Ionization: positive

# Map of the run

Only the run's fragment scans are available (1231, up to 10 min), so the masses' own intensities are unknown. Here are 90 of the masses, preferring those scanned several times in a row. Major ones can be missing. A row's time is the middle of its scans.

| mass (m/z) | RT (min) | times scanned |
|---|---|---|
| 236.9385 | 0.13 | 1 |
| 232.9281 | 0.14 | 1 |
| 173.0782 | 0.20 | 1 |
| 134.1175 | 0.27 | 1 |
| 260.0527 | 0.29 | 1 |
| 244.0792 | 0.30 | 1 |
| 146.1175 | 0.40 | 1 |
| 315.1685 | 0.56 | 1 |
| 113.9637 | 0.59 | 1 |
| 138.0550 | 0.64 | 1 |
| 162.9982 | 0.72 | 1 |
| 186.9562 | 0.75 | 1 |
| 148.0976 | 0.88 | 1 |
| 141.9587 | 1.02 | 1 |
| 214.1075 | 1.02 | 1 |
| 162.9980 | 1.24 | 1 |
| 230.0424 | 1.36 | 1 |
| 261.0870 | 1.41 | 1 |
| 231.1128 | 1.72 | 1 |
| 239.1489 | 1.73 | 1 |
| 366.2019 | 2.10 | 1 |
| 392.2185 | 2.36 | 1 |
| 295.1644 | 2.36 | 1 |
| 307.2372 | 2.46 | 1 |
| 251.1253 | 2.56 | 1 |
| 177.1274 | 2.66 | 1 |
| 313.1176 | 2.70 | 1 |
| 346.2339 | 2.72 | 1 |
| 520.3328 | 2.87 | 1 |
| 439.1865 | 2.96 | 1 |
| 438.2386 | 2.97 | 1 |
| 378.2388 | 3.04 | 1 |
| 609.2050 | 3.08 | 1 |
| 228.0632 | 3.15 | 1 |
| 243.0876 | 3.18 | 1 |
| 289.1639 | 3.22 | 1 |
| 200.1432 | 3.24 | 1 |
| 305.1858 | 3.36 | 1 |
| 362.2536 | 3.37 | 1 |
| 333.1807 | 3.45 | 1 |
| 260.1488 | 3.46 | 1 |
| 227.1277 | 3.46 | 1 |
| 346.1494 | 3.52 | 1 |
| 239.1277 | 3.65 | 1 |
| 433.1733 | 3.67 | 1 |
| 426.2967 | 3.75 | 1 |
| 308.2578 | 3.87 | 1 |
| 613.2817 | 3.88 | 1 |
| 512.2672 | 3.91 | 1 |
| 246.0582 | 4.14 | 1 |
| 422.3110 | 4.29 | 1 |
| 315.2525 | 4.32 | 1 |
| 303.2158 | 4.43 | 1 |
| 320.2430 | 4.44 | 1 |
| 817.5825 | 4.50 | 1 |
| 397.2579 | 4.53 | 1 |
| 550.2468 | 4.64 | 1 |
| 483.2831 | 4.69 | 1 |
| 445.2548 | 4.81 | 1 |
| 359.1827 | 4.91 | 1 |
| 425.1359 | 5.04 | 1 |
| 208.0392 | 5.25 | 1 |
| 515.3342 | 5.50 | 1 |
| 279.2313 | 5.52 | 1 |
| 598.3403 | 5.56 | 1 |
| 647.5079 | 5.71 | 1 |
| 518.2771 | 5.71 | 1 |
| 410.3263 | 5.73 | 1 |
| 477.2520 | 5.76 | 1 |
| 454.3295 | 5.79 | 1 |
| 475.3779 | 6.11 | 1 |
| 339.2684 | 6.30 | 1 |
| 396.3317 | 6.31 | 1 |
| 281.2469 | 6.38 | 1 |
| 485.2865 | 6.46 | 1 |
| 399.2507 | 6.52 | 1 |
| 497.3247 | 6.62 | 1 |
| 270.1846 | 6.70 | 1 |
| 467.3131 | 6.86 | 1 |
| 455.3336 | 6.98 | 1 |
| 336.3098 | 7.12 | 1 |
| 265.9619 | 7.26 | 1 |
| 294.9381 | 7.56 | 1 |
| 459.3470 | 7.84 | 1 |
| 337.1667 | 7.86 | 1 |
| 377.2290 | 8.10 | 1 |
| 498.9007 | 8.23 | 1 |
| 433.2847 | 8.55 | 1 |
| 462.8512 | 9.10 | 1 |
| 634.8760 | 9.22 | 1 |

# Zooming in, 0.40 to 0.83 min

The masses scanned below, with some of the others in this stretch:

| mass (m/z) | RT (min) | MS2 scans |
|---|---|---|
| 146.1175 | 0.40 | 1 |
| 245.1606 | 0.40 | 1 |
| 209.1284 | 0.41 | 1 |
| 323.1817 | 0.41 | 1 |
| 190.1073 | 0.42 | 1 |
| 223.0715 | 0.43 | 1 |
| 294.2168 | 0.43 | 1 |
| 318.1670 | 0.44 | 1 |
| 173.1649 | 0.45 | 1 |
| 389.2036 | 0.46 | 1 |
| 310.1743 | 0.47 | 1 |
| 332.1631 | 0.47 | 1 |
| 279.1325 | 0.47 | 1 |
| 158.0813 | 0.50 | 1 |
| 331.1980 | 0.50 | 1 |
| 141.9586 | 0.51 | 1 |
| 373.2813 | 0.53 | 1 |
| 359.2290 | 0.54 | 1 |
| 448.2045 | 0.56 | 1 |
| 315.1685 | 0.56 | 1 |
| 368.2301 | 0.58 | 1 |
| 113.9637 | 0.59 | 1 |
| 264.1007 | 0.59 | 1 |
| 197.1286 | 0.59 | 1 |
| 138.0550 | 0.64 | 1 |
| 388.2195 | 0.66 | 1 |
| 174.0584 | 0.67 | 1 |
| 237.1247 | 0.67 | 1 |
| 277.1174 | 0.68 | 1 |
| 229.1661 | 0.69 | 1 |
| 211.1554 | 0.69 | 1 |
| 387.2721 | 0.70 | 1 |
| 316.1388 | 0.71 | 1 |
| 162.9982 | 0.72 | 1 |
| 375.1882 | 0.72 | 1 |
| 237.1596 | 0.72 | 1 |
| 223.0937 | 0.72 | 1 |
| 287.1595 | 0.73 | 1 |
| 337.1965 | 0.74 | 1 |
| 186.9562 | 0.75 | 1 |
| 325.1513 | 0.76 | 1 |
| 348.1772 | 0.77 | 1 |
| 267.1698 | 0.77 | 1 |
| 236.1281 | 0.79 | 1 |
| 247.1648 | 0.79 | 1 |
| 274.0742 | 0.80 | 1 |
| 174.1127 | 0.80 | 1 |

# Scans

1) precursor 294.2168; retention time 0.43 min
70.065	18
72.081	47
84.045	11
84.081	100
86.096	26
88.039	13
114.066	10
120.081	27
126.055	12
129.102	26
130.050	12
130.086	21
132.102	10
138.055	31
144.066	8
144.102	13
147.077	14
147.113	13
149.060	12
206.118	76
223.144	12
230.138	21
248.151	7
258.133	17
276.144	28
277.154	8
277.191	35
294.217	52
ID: Best ion formula, uncertain: C16H28N3O2+. A better scan would help confirm this. Estimated probability 0.68.
Peaks:
70.065 = C4H8N+
72.081 = C4H10N+
84.045 = C4H6NO+
84.081 = C5H10N+
86.096 = C5H12N+
88.039 = C3H6NO2+
114.066 = C4H8N3O+
120.081 = C8H10N+
126.055 = C6H8NO2+
129.102 = C6H13N2O+
130.086 = C6H12NO2+
132.102 = C6H14NO2+
138.055 = C7H8NO2+
144.102 = C7H14NO2+
147.113 = C6H15N2O2+
149.060 = C9H9O2+
206.118 = C12H16NO2+ (loss of C4H12N2)
223.144 = C12H19N2O2+ (loss of C4H9N)
277.191 = C16H25N2O2+ (loss of NH3)
294.217 = precursor

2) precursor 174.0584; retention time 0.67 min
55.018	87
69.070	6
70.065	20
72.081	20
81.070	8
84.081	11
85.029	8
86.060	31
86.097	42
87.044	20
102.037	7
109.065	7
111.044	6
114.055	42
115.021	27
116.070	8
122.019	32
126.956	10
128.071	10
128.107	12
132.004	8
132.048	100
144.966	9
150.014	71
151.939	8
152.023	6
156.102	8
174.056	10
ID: Composition C7H12NO2S+; not identified further. This ion alone may not settle the call. Estimated probability 0.92.
Peaks:
55.018 = C3H3O+
69.070 = C5H9+
70.065 = C4H8N+
72.081 = C4H10N+
81.070 = C6H9+ (loss of CH3NO2S)
84.081 = C5H10N+ (loss of C2H2O2S)
85.029 = C4H5O2+ (loss of C3H7NS)
86.060 = C4H8NO+ (loss of C3H4OS)
86.097 = C5H12N+ (loss of C2O2S)
87.044 = C4H7O2+ (loss of C3H5NS)
102.037 = C4H8NS+ (loss of C3H4O2)
109.065 = C7H9O+ (loss of H3NOS)
111.044 = C6H7O2+ (loss of CH5NS)
114.055 = C5H8NO2+ (loss of C2H4S)
115.021 = C5H7OS+ (loss of C2H5NO)
116.070 = C5H10NO2+ (loss of C2H2S)
122.019 = C7H6S+•
128.071 = C6H10NO2+ (loss of CH2S)
132.048 = C5H10NOS+ (loss of C2H2O)

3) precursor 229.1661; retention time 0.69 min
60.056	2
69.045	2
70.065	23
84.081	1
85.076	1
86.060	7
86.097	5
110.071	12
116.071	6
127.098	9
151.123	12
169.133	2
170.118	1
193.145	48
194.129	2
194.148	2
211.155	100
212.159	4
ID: Composition C10H21N4O2+; not identified further. Estimated probability 0.93.
Peaks:
70.065 = C4H8N+
86.060 = C4H8NO+
86.097 = C5H12N+
110.071 = C5H8N3+
116.071 = C5H10NO2+
127.098 = C5H11N4+
151.123 = C9H15N2+ (loss of CH6N2O2)
193.145 = C10H17N4+ (loss of 2 H2O)
211.155 = C10H19N4O+ (loss of H2O)

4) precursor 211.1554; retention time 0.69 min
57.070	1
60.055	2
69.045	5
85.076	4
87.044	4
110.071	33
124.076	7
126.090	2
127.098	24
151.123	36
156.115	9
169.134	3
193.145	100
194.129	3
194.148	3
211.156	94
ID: Best ion formula, uncertain: C10H19N4O+. Estimated probability 0.82.
Peaks:
69.045 = C3H5N2+
110.071 = C5H8N3+
124.076 = C7H10NO+ (loss of C3H9N3)
127.098 = C5H11N4+ (loss of C5H8O)
151.123 = C9H15N2+ (loss of CH4N2O)
193.145 = C10H17N4+ (loss of H2O)
211.156 = precursor

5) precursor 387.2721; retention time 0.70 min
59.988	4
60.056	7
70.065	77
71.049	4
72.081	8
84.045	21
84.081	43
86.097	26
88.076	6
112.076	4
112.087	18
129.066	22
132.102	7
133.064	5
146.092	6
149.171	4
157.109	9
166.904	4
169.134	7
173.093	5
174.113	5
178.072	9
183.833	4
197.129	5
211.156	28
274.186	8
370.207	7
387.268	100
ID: By mass alone: 174.113 C8H16NO3+, 173.093 C7H13N2O3+, 169.134 C9H17N2O+, 146.092 C5H12N3O2+, 132.102 C6H14NO2+, 129.066 C5H9N2O2+, 112.087 C5H10N3+, 112.076 C6H10NO+, 88.076 C4H10NO+, 86.097 C5H12N+, 84.081 C5H10N+, 84.045 C4H6NO+, 72.081 C4H10N+, 71.049 C4H7O+, 70.065 C4H8N+. Often a marker: 86.097 (leucine or isoleucine immonium), 84.081 (lysine or pipecolate immonium), 84.045 (glutamate or glutamine fragment); isomers are possible. Tentative formulas, best first: C17H35N6O4+, score 0.11.

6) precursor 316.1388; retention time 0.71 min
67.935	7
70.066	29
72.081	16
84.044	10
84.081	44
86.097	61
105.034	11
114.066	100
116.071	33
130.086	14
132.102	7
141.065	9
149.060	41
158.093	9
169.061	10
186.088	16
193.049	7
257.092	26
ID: Best ion formula, uncertain: C14H22NO7+. This ion alone may not settle the call. Estimated probability 0.67.
Peaks:
70.066 = C4H8N+
72.081 = C4H10N+
84.044 = C4H6NO+
84.081 = C5H10N+
86.097 = C5H12N+
105.034 = C7H5O+
116.071 = C5H10NO2+
130.086 = C6H12NO2+
132.102 = C6H14NO2+
149.060 = C9H9O2+

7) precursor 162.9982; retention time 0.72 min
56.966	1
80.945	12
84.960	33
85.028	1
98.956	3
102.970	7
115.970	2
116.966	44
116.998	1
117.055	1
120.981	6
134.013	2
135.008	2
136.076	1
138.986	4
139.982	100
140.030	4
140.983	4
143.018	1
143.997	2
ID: Reads as inorganic or metal-containing ion. A better scan would help confirm this. Estimated probability 0.78.

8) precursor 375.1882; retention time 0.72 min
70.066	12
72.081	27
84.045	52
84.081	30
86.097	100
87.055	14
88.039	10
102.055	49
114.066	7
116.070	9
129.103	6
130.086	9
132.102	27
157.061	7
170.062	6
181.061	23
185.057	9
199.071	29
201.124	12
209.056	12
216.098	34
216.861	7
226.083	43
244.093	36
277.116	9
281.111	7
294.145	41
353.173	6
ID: [M+H]+ of C15H26N4O7; a weak lead is Asn-Glu-Ile, CCC(C)C(NC(=O)C(CCC(=O)O)NC(=O)C(N)CC(N)=O)C(=O)O or something close to it. Estimated probability 0.52.
Peaks:
70.066 = C4H8N+
72.081 = C4H10N+
84.045 = C4H6NO+
84.081 = C5H10N+
86.097 = C5H12N+
87.055 = C3H7N2O+
88.039 = C3H6NO2+
102.055 = C4H8NO2+
114.066 = C4H8N3O+
116.070 = C5H10NO2+
129.103 = C6H13N2O+
130.086 = C6H12NO2+
132.102 = C6H14NO2+
157.061 = C6H9N2O3+
181.061 = C8H9N2O3+
185.057 = C7H9N2O4+
199.071 = C8H11N2O4+
201.124 = C9H17N2O3+
216.098 = C8H14N3O4+
226.083 = C9H12N3O4+
244.093 = C9H14N3O5+
294.145 = C14H20N3O4+
Possible structures for C15H26N4O7 [M+H]+ (probability):
Asn-Glu-Ile, CCC(C)C(NC(=O)C(CCC(=O)O)NC(=O)C(N)CC(N)=O)C(=O)O (0.34)
Asn-Glu-Leu, CC(C)CC(NC(=O)C(CCC(=O)O)NC(=O)C(N)CC(N)=O)C(=O)O (0.03)
other (0.63)

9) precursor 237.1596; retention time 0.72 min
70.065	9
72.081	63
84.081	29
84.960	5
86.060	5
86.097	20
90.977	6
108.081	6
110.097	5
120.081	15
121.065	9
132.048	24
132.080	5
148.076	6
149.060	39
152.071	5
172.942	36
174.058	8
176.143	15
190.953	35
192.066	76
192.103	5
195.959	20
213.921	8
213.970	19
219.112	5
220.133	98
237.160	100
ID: Likely formula C13H20N2O2 ([M+H]+, ion C13H21N2O2+). Estimated probability 0.79.
Peaks:
70.065 = C4H8N+
72.081 = C4H10N+
84.081 = C5H10N+
86.060 = C4H8NO+
86.097 = C5H12N+
108.081 = C7H10N+
110.097 = C7H12N+
120.081 = C8H10N+
121.065 = C8H9O+
132.080 = C9H10N+
148.076 = C9H10NO+ (loss of C4H11NO)
149.060 = C9H9O2+ (loss of C4H12N2)
152.071 = C8H10NO2+ (loss of C5H11N)
176.143 = C12H18N+ (loss of CH3NO2)
192.103 = C11H14NO2+ (loss of C2H7N)
220.133 = C13H18NO2+ (loss of NH3)
237.160 = precursor
Possible structures for C13H20N2O2 [M+H]+ (probability):
N-(4-aminobutyl)-3-(4-hydroxyphenyl)propanimidic acid, NCCCCNC(=O)CCc1ccc(O)cc1 (0.18)
N-(4-aminobutyl)-3-(2-hydroxyphenyl)propanamide, NCCCCNC(=O)CCc1ccccc1O (0.07)
other (0.75)

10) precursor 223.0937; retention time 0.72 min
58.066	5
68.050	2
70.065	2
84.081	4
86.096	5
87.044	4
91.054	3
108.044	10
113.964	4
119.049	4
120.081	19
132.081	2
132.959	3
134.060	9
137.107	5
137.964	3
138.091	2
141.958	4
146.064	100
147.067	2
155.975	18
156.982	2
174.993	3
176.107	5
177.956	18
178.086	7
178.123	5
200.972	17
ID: By mass alone: 120.081 C8H10N+. Often a marker: 120.081 (phenylalanine immonium); isomers are possible.

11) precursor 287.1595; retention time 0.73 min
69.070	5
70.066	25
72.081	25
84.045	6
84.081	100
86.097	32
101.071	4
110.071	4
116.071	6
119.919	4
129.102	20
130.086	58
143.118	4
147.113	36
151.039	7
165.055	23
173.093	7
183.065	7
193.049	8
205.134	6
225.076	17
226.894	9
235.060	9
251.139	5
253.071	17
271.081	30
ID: Likely formula C13H22N2O5 ([M+H]+, ion C13H23N2O5+). Estimated probability 0.72.
Peaks:
69.070 = C5H9+
70.066 = C4H8N+
72.081 = C4H10N+
84.045 = C4H6NO+
84.081 = C5H10N+
86.097 = C5H12N+
116.071 = C5H10NO2+
129.102 = C6H13N2O+
130.086 = C6H12NO2+
143.118 = C7H15N2O+
147.113 = C6H15N2O2+
151.039 = C8H7O3+
173.093 = C7H13N2O3+
183.065 = C9H11O4+
205.134 = C12H17N2O+
251.139 = C13H19N2O3+ (loss of 2 H2O)

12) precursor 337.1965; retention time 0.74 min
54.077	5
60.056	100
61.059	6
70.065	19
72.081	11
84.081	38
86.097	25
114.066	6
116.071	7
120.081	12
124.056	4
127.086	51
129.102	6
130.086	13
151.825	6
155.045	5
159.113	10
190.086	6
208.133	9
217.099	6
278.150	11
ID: By mass alone: 159.113 C7H15N2O2+, 130.086 C6H12NO2+, 129.102 C6H13N2O+, 127.086 C6H11N2O+, 120.081 C8H10N+, 116.071 C5H10NO2+, 114.066 C4H8N3O+, 86.097 C5H12N+, 84.081 C5H10N+, 72.081 C4H10N+, 70.065 C4H8N+. Often a marker: 86.097 (leucine or isoleucine immonium), 84.081 (lysine or pipecolate immonium), 70.065 (proline immonium); isomers are possible.

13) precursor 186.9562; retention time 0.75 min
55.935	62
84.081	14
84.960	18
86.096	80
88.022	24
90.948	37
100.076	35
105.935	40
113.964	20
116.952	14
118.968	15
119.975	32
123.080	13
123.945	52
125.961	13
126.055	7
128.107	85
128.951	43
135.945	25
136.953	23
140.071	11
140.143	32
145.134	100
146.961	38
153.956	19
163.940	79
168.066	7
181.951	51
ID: Reads as inorganic or metal-containing ion. Estimated probability 0.80.

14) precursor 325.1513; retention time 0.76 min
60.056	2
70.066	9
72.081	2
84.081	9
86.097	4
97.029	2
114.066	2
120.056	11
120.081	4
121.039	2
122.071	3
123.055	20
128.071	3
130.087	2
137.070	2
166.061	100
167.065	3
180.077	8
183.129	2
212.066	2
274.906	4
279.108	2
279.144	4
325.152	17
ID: By mass alone: 123.055 C6H7N2O+, 120.056 C6H6N3+, 84.081 C5H10N+, 70.066 C4H8N+. Tentative formulas, best first: C14H21N4O5+, score 0.22.

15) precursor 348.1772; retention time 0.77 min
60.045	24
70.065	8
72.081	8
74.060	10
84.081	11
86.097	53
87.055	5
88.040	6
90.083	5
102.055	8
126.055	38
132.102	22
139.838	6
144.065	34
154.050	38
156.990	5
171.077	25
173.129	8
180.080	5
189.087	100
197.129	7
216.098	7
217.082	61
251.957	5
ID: Likely formula C14H25N3O7 ([M+H]+, ion C14H26N3O7+). Estimated probability 0.96.
Peaks:
60.045 = C2H6NO+
70.065 = C4H8N+
72.081 = C4H10N+
74.060 = C3H8NO+
84.081 = C5H10N+
86.097 = C5H12N+
87.055 = C3H7N2O+
88.040 = C3H6NO2+
102.055 = C4H8NO2+
126.055 = C6H8NO2+
132.102 = C6H14NO2+
144.065 = C6H10NO3+
154.050 = C7H8NO3+
171.077 = C7H11N2O3+
173.129 = C8H17N2O2+
180.080 = C13H10N+
189.087 = C7H13N2O4+
197.129 = C10H17N2O2+
216.098 = C8H14N3O4+
217.082 = C8H13N2O5+
Possible structures for C14H25N3O7 [M+H]+ (probability):
Ser-Glu-Leu, CC(C)CC(NC(=O)C(CCC(=O)O)NC(=O)C(N)CO)C(=O)O (0.24)
Ser-Glu-Ile, CCC(C)C(NC(=O)C(CCC(=O)O)NC(=O)C(N)CO)C(=O)O (0.07)
other (0.69)

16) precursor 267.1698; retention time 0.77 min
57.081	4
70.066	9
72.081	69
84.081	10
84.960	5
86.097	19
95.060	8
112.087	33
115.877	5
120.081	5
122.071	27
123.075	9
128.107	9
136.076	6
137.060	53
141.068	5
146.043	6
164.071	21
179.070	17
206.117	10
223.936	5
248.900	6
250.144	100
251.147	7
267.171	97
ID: Tentatively COc1cc(CCC(=O)NCCCCN)ccc1O (C14H22N2O3, [M+H]+). Estimated probability 0.58.
Peaks:
70.066 = C4H8N+
72.081 = C4H10N+
84.081 = C5H10N+
86.097 = C5H12N+
95.060 = C5H7N2+
120.081 = C8H10N+
128.107 = C7H14NO+
136.076 = C8H10NO+
137.060 = C8H9O2+
164.071 = C9H10NO2+
179.070 = C10H11O3+ (loss of C4H12N2)
206.117 = C12H16NO2+ (loss of C2H7NO)
250.144 = C14H20NO3+ (loss of NH3)
267.171 = precursor
Possible structures for C14H22N2O3 [M+H]+ (probability):
COc1cc(CCC(=O)NCCCCN)ccc1O (0.58)
COc1ccc(CCC(=O)NCCCCN)cc1O (in silico) (0.04)
other (0.38)

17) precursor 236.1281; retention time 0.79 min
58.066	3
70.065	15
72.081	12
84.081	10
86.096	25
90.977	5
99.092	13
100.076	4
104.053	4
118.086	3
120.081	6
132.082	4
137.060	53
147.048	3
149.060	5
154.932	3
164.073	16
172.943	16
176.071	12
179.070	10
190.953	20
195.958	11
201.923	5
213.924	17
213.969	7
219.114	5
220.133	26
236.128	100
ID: Best ion formula, uncertain: C13H18NO3+. Estimated probability 0.80.
Peaks:
58.066 = C3H8N+
70.065 = C4H8N+
72.081 = C4H10N+
84.081 = C5H10N+
86.096 = C5H12N+
100.076 = C5H10NO+
118.086 = C5H12NO2+
120.081 = C8H10N+
132.082 = C9H10N+
137.060 = C8H9O2+ (loss of C5H9NO)
149.060 = C9H9O2+ (loss of C4H9NO)
176.071 = C10H10NO2+ (loss of C3H8O)
179.070 = C10H11O3+ (loss of C3H7N)
236.128 = precursor

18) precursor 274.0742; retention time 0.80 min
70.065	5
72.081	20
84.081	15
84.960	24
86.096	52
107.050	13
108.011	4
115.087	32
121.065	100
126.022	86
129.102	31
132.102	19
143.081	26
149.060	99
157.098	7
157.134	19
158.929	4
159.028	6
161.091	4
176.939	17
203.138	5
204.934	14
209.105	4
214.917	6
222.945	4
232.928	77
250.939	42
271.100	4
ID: Best ion formula, uncertain: C11H16NO5S+. The call may need more than this one scan. Estimated probability 0.80.
Peaks:
70.065 = C4H8N+
72.081 = C4H10N+
84.081 = C5H10N+
86.096 = C5H12N+
107.050 = C7H7O+
121.065 = C8H9O+
126.022 = C2H8NO3S+
149.060 = C9H9O2+
Possible structures for C11H15NO5S [M+H]+ (probability):
O=C(CCc1cccc(O)c1)NCCS(=O)(=O)O (in silico) (0.14)
other (0.86)

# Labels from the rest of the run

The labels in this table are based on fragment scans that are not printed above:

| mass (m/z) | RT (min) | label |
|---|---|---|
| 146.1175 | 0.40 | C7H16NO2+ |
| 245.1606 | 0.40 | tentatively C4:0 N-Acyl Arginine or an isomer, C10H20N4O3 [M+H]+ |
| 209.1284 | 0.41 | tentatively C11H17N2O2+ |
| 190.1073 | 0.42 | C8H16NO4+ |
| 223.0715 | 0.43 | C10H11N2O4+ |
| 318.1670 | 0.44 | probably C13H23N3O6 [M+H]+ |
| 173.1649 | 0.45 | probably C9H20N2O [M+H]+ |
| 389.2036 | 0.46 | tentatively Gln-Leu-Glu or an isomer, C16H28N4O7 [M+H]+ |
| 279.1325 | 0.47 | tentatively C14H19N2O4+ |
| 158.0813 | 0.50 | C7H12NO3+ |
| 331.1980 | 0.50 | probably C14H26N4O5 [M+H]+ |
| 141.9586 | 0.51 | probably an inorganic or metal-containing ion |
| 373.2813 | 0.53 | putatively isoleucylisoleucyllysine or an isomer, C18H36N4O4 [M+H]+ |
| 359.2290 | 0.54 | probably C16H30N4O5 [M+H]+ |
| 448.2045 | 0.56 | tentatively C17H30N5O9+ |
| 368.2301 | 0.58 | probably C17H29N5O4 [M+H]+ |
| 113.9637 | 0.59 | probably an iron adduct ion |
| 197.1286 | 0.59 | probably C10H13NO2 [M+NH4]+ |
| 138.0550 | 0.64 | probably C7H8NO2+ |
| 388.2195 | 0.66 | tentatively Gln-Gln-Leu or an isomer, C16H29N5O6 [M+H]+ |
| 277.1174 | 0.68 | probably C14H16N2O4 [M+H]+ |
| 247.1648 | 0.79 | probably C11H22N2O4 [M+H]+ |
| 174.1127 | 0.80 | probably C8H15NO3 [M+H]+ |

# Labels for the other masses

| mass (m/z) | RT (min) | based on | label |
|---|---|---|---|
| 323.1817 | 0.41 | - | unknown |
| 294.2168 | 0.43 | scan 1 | tentatively C16H28N3O2+ |
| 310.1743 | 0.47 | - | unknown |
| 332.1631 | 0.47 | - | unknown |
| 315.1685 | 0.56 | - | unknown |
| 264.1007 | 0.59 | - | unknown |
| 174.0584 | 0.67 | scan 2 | probably C7H12NO2S+ |
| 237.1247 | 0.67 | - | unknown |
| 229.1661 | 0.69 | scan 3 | C10H21N4O2+ |
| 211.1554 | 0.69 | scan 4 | tentatively C10H19N4O+ |
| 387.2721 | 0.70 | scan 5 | unknown |
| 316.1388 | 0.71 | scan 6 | tentatively C14H22NO7+ |
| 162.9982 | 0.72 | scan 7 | probably an inorganic or metal-containing ion |
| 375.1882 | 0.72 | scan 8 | tentatively Asn-Glu-Ile or an isomer, C15H26N4O7 [M+H]+ |
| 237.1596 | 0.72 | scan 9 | probably C13H20N2O2 [M+H]+ |
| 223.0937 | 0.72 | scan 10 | unknown |
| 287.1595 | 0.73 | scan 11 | probably C13H22N2O5 [M+H]+ |
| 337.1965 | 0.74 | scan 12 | unknown |
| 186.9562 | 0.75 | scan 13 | probably an inorganic or metal-containing ion |
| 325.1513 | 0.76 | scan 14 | unknown |
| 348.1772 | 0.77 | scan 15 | probably C14H25N3O7 [M+H]+ |
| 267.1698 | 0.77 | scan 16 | tentatively COc1cc(CCC(=O)NCCCCN)ccc1O, C14H22N2O3 [M+H]+ |
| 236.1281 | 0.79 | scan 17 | tentatively C13H18NO3+ |
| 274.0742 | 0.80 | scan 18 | tentatively C11H16NO5S+ |